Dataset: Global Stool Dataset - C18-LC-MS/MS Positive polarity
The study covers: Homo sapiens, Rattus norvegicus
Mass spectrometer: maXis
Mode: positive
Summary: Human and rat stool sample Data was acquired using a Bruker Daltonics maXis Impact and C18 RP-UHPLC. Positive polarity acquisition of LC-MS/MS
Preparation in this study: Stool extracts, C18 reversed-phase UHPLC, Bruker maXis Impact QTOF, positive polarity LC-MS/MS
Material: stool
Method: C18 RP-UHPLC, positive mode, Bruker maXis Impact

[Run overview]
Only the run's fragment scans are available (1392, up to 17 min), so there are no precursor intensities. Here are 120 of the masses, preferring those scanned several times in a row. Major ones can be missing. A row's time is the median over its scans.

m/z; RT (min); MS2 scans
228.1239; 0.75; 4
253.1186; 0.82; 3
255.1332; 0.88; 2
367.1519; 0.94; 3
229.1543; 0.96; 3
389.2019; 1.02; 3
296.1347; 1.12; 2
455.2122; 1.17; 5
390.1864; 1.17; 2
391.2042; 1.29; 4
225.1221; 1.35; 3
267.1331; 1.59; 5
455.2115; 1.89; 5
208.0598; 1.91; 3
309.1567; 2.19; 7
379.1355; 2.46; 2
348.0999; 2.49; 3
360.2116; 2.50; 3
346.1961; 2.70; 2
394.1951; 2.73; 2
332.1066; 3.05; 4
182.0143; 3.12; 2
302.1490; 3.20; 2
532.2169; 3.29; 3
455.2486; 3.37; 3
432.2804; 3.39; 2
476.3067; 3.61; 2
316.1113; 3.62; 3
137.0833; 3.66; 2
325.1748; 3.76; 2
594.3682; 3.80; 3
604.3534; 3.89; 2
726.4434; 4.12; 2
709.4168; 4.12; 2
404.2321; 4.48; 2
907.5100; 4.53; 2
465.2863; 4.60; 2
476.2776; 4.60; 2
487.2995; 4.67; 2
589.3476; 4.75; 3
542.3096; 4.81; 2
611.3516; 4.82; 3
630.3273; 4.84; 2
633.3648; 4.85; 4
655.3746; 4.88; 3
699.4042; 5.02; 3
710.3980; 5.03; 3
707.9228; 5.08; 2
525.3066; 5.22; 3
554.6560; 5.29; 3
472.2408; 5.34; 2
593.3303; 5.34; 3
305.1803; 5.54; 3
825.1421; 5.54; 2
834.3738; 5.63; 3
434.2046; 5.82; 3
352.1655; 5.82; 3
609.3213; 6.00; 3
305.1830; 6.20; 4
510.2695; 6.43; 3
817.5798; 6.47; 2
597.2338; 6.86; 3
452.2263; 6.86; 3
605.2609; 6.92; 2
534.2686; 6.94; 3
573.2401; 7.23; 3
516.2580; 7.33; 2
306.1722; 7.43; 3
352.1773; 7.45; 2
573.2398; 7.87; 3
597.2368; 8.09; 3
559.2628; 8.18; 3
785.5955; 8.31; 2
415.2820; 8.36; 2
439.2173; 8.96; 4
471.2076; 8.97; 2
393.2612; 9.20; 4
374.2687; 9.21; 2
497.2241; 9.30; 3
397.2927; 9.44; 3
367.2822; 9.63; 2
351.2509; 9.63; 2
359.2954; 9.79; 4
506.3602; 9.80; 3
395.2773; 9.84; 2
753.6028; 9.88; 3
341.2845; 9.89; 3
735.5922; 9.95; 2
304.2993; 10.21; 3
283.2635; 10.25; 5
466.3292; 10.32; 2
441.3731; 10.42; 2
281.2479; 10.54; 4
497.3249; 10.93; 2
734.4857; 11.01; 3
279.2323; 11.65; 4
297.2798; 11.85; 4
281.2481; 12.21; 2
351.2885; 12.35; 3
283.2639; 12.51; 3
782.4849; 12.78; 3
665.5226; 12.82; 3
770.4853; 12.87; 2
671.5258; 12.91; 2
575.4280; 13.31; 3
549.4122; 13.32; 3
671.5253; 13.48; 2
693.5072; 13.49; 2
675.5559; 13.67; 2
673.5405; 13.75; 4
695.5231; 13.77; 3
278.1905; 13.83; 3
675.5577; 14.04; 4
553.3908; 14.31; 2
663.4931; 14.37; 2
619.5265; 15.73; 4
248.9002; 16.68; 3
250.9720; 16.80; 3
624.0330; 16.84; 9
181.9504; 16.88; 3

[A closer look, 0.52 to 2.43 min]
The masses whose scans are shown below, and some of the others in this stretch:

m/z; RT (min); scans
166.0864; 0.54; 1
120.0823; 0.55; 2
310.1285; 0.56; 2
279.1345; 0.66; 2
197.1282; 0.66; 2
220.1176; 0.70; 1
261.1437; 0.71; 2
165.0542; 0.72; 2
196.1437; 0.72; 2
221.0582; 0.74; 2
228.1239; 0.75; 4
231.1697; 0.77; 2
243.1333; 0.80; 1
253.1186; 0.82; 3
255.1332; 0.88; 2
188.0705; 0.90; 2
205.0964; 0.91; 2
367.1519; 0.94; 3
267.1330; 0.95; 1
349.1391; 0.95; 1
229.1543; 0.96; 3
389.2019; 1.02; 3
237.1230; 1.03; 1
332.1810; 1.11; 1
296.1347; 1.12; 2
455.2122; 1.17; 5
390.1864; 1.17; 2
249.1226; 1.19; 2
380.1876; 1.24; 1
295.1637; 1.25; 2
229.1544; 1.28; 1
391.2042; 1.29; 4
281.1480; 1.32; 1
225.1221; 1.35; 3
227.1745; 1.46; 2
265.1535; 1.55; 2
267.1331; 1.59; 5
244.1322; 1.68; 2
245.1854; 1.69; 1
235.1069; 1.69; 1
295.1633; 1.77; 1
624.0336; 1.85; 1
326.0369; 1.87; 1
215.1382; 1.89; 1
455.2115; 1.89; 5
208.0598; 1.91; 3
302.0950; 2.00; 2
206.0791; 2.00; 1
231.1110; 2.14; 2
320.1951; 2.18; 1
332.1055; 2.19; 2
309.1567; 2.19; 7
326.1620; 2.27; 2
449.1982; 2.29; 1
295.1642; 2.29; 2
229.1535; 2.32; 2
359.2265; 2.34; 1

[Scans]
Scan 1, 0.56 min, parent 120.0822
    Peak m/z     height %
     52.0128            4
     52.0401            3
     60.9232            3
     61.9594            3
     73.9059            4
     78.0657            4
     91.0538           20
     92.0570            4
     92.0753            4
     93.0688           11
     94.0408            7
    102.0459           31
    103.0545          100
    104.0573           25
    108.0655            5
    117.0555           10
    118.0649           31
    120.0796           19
Mass differences fit NH3 to 103.0545. Low-mass fragments fit 118.0649 C8H8N+, 103.0545 C8H7+, 91.0538 C7H7+.

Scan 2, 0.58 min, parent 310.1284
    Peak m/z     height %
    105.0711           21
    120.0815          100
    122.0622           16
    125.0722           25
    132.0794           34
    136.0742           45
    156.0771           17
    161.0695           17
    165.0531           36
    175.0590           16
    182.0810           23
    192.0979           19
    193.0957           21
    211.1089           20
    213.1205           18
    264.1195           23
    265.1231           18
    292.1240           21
Composition C15H20NO6+; not identified further. This scan alone may not settle the call.

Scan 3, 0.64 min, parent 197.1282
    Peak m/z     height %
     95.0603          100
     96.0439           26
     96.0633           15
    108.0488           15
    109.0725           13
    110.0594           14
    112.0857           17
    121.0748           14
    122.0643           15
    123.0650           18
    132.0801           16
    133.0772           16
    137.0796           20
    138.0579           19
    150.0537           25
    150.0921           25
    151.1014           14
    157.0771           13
C10H17N2O2+; most likely C10H16N2O2 as [M+H]+. No structure assigned. Estimated probability 0.82.
Fragment ions:
95.0603 C5H7N2+
96.0439 C5H6NO+
110.0594 C6H8NO+
121.0748 C7H9N2+
132.0801 C9H10N+
150.0921 C9H12NO+

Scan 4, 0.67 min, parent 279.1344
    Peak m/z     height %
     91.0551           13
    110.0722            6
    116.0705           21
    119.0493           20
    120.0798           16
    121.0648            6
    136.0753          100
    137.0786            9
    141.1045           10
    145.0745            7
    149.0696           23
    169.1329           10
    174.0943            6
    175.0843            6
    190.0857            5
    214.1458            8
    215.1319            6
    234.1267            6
C14H19N2O4+; most likely C14H18N2O4 as [M+H]+. No structure assigned. Estimated probability 0.76.
Fragment ions:
91.0551 C7H7+
116.0705 C5H10NO2+
119.0493 C8H7O+
120.0798 C8H10N+
121.0648 C8H9O+
136.0753 C8H10NO+
190.0857 C11H12NO2+

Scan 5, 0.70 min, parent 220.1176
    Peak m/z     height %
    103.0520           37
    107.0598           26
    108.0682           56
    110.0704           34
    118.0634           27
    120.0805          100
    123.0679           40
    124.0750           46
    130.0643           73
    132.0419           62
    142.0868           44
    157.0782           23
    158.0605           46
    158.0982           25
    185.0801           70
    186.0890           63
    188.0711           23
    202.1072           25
Tentative composition C9H18NO5+. Estimated probability 0.85.
Chance of each structure for C9H17NO5 [M+H]+:
pantothenic acid, CC(C)(CO)C(O)C(=O)NCCC(=O)O: 0.11
Hyacinthacine c4, CC1C(O)C(O)C2C(O)C(O)C(CO)N12: 0.08
none of these: 0.81
Fragment ions:
120.0805 C8H10N+
123.0679 C7H9NO+•
124.0750 C7H10NO+
130.0643 C9H8N+
142.0868 C7H12NO2+
185.0801 C9H13O4+
202.1072 C9H16NO4+

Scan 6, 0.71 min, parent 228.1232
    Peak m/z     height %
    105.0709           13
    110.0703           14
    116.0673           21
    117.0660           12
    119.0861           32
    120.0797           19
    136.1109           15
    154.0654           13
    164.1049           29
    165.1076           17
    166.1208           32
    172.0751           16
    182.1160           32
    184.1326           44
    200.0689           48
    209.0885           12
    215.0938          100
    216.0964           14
Tentative composition C11H18NO4+. Some main peaks are unassigned, so the spectrum may be mixed.

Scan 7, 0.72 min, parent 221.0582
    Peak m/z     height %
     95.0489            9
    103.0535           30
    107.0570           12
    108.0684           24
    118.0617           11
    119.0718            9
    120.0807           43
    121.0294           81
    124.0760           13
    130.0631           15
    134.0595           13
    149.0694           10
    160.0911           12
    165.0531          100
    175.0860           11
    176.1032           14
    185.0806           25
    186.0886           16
Tentative composition C10H10ClN4+. This scan alone may not settle the call. Some main peaks are unassigned, so the spectrum may be mixed.

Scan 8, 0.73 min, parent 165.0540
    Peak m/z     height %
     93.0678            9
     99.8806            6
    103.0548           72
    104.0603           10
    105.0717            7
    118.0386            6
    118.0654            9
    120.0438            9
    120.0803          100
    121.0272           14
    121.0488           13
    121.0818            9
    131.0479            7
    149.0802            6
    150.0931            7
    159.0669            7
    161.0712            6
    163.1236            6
Low-mass fragments fit 103.0548 C8H7+.

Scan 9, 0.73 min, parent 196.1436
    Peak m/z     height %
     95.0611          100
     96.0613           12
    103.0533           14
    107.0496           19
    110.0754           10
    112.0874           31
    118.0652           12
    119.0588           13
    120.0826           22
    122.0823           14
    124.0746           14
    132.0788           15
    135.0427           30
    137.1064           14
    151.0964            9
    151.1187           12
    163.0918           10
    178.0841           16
C10H18N3O+; most likely C10H17N3O as [M+H]+. No structure assigned. This scan alone may not settle the call. Estimated probability 0.71.
Fragment ions:
95.0611 C5H7N2+
103.0533 C8H7+
107.0496 C7H7O+
112.0874 C5H10N3+
118.0652 C8H8N+
124.0746 C7H10NO+
137.1064 C8H13N2+

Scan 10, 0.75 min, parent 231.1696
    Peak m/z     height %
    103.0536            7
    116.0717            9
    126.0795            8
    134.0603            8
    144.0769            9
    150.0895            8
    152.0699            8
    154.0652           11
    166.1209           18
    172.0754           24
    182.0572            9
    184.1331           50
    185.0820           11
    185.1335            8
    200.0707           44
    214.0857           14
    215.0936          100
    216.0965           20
Tentative composition C11H23N2O3+. This scan alone may not settle the call. Some main peaks are unassigned, so the spectrum may be mixed.

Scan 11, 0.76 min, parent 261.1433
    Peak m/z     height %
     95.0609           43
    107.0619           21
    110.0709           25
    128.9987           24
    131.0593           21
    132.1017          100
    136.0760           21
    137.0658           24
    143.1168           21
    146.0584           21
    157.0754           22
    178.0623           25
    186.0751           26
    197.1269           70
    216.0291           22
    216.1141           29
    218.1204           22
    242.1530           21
Tentative composition C11H21N2O5+. This scan alone may not settle the call.

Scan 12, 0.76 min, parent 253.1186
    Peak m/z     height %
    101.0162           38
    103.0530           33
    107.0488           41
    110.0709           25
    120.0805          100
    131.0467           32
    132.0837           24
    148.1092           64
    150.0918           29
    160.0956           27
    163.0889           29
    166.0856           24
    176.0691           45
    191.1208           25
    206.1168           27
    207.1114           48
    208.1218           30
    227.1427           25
Tentative composition C12H17N2O4+. This scan alone may not settle the call.

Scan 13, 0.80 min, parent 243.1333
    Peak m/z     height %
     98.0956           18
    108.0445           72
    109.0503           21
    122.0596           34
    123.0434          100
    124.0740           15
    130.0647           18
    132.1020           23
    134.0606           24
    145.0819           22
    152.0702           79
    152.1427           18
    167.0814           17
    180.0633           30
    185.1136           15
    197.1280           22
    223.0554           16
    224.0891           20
Tentative composition C11H19N2O4+. Estimated probability 0.84.
Fragment ions:
98.0956 C6H12N+
108.0445 C6H6NO+
122.0596 C7H8NO+
123.0434 C7H7O2+
130.0647 C9H8N+
132.1020 C6H14NO2+
134.0606 C8H8NO+
152.0702 C8H10NO2+
152.1427 C10H18N+
167.0814 C8H11N2O2+
197.1280 C10H17N2O2+

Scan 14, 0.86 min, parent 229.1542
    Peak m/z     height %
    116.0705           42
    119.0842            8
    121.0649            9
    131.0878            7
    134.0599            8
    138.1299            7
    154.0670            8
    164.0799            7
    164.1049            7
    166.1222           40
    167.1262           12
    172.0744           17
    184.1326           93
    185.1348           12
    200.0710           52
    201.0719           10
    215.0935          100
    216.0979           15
Tentative composition C11H21N2O3+. Some main peaks are unassigned, so the spectrum may be mixed.

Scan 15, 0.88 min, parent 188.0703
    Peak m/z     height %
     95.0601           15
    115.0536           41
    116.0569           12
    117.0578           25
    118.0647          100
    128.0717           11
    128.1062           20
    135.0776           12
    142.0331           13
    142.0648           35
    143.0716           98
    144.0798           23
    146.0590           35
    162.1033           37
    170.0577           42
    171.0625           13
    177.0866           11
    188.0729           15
Composition C11H10NO2+; not identified further.

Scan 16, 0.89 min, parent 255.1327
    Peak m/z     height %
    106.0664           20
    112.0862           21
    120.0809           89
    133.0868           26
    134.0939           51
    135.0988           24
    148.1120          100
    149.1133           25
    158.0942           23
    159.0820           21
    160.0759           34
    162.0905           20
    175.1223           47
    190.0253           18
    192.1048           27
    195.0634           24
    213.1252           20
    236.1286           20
Tentative composition C12H19N2O4+. This scan alone may not settle the call. Estimated probability 0.70.
Fragment ions:
120.0809 C8H10N+
133.0868 C6H13O3+
148.1120 C10H14N+
160.0759 C10H10NO+
162.0905 C10H12NO+
175.1223 C11H15N2+

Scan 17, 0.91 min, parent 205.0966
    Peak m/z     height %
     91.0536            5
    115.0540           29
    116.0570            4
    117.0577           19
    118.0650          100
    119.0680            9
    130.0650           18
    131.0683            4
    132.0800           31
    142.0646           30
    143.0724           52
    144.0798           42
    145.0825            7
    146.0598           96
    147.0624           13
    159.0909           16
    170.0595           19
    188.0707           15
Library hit: Tryptophan; C11H12N2O2; [M+H]+; NC(Cc1c[nH]c2ccccc12)C(=O)O.
Fragment ions:
91.0536 C7H7+
115.0540 C9H7+
117.0577 C8H7N+•
118.0650 C8H8N+ (piece *c1c[nH]c2ccccc12)
130.0650 C9H8N+ indolylmethyl (quinolinium)
132.0800 C9H10N+ (piece *Cc1c[nH]c2ccccc12)
142.0646 C10H8N+
143.0724 C10H9N+•
144.0798 C10H10N+
146.0598 C9H8NO+
159.0909 C10H11N2+ tryptophan immonium
170.0595 C11H8NO+
188.0707 C11H10NO2+

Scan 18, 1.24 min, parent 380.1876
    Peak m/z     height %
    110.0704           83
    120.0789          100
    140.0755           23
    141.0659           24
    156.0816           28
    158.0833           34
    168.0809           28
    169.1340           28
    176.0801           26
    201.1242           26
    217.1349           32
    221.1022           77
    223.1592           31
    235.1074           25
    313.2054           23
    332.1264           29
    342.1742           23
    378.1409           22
Low-mass fragments fit 169.1340 C9H17N2O+, 156.0816 C11H10N+, 110.0704 C5H8N3+.

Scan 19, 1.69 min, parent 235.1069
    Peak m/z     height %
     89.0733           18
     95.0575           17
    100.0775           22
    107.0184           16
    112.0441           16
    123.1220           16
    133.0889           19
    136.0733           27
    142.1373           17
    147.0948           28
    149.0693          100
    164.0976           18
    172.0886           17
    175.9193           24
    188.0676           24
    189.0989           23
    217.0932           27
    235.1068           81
Tentative composition C12H15N2O3+. Some main peaks are unassigned, so the spectrum may be mixed.

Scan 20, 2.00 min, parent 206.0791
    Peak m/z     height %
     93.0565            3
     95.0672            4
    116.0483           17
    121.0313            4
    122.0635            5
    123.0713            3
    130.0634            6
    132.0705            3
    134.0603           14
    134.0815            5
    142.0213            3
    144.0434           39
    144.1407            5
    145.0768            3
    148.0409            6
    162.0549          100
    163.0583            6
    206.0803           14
Tentative composition C9H13NNaO3+.

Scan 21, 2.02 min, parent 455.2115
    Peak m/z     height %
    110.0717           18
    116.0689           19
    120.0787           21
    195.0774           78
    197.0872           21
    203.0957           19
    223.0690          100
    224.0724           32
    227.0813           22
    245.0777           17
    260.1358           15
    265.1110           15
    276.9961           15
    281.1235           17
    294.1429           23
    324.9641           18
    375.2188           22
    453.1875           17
No confident match or formula.

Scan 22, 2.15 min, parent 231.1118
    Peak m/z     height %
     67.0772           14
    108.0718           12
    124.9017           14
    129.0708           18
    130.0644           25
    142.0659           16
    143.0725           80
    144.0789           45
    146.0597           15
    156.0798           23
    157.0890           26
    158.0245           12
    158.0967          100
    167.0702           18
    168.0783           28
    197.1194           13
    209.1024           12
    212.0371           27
Tentative composition C13H15N2O2+. Some main peaks are unassigned, so the spectrum may be mixed.

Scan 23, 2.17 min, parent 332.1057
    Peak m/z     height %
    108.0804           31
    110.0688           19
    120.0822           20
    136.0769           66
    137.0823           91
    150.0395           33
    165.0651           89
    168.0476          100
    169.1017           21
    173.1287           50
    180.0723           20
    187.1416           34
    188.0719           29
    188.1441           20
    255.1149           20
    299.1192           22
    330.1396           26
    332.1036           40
Composition C16H18N3O3S+; not identified further. This scan alone may not settle the call.

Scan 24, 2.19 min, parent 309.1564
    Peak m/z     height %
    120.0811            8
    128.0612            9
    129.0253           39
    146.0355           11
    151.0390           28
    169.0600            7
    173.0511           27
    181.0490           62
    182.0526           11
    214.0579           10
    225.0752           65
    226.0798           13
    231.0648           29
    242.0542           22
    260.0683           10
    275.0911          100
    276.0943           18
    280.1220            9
Low-mass fragments fit 169.0600 C7H9N2O3+, 120.0811 C8H10N+.

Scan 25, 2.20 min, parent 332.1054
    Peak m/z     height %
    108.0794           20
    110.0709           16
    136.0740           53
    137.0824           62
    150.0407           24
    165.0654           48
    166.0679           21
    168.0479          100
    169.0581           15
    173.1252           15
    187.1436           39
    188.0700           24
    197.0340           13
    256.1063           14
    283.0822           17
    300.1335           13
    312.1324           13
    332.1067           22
C16H18N3O3S+; most likely C16H17N3O3S as [M+H]+. No structure assigned. Estimated probability 0.97. Likely class: Benzimidazoles.
Chance of each structure for C16H17N3O3S [M+H]+:
COc1ccc2nc(SCc3[nH]cc(C)c(=O)c3C)[nH]c2c1O (in silico): 0.14
COc1ccc2nc(S(=O)Cc3[nH]cc(C)c(=O)c3C)[nH]c2c1: 0.07
COc1cc(O)c2nc(SCc3[nH]cc(C)c(=O)c3C)[nH]c2c1 (in silico): 0.03
none of these: 0.76
Fragment ions:
110.0709 C5H8N3+
137.0824 C8H11NO+•
165.0654 C8H9N2O2+
168.0479 C8H10NOS+
188.0700 C11H10NO2+
256.1063 C14H14N3O2+
300.1335 C16H18N3O3+
332.1067 precursor

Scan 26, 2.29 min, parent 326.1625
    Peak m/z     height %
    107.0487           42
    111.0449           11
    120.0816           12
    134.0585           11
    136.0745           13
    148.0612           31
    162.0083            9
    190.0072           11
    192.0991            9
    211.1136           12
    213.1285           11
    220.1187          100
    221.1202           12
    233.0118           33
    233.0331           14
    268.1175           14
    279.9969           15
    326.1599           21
Low-mass fragments fit 120.0816 C8H10N+, 111.0449 C6H7O2+.

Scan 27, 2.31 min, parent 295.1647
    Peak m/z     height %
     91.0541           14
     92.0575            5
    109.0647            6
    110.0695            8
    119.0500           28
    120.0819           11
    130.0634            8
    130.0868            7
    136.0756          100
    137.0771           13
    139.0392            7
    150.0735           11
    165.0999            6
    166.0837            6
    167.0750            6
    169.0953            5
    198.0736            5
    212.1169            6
Tentatively H-Tyr-Leu-OH, CC(C)CC(NC(=O)C(N)Cc1ccc(O)cc1)C(=O)O or a related isomer (C15H22N2O4, [M+H]+). Estimated probability 0.56.
Fragment ions:
91.0541 C7H7+
109.0647 C7H9O+
119.0500 C8H7O+
130.0868 C6H12NO2+
136.0756 C8H10NO+
139.0392 C7H7O3+

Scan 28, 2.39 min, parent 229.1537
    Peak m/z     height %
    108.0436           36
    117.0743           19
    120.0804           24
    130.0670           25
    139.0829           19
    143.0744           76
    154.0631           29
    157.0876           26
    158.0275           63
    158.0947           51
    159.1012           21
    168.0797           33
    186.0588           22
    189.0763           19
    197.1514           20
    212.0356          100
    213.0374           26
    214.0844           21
Tentative composition C11H21N2O3+. Possibly formed in the source. Some main peaks are unassigned, so the spectrum may be mixed.

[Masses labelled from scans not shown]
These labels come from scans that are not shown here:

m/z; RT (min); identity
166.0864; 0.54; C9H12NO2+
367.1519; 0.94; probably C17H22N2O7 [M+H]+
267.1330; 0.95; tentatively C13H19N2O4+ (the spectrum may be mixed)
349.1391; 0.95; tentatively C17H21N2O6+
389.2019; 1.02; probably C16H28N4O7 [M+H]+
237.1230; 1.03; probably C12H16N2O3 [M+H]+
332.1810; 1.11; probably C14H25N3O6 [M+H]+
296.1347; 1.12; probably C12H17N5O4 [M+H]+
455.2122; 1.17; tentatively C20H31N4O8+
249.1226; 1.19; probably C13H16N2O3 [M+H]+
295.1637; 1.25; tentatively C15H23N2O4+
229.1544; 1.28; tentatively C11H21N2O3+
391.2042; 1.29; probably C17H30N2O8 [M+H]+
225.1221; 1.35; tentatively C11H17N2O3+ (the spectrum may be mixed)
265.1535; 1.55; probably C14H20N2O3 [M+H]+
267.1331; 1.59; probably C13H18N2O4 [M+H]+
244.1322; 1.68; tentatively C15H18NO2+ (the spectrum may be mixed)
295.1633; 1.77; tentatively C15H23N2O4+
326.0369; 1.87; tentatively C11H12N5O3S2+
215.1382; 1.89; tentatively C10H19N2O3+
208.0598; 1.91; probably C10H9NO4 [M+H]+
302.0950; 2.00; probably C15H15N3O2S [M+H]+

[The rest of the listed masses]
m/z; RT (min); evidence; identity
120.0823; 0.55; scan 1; not assigned
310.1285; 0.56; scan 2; probably C15H20NO6+
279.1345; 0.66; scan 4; probably C14H18N2O4 [M+H]+
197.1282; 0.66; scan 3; probably C10H16N2O2 [M+H]+
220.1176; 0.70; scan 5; tentatively C9H18NO5+
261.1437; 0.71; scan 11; tentatively C11H21N2O5+
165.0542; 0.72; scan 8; not assigned
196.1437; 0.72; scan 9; probably C10H17N3O [M+H]+
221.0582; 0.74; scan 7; tentatively C10H10ClN4+ (the spectrum may be mixed)
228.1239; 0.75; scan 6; tentatively C11H18NO4+ (the spectrum may be mixed)
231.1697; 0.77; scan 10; tentatively C11H23N2O3+ (the spectrum may be mixed)
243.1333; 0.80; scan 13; tentatively C11H19N2O4+
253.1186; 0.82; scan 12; tentatively C12H17N2O4+
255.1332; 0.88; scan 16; tentatively C12H19N2O4+
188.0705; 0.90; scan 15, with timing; probably [M+H-NH3]+ of the molecule that gives 205.0964 (putatively Tryptophan)
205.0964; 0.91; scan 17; putatively Tryptophan, C11H12N2O2 [M+H]+
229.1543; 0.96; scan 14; tentatively C11H21N2O3+ (the spectrum may be mixed)
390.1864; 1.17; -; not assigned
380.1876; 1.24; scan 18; not assigned
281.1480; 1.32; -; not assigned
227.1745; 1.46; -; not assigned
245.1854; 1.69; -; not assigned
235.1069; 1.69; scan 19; tentatively C12H15N2O3+ (the spectrum may be mixed)
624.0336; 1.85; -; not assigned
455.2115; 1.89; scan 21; not assigned
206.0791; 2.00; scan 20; tentatively C9H13NNaO3+
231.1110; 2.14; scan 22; tentatively C13H15N2O2+ (the spectrum may be mixed)
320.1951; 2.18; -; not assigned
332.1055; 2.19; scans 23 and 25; probably C16H17N3O3S [M+H]+
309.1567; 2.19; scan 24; not assigned
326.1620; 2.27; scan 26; not assigned
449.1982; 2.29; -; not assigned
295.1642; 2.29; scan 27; tentatively H-Tyr-Leu-OH or an isomer, C15H22N2O4 [M+H]+
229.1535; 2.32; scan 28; tentatively C11H21N2O3+ (the spectrum may be mixed)
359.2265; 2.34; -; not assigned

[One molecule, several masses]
- At 0.91 min, 2 masses probably come from one molecule, putatively Tryptophan (C11H12N2O2): 205.0964 [M+H]+ and 188.0705 [M+H-NH3]+.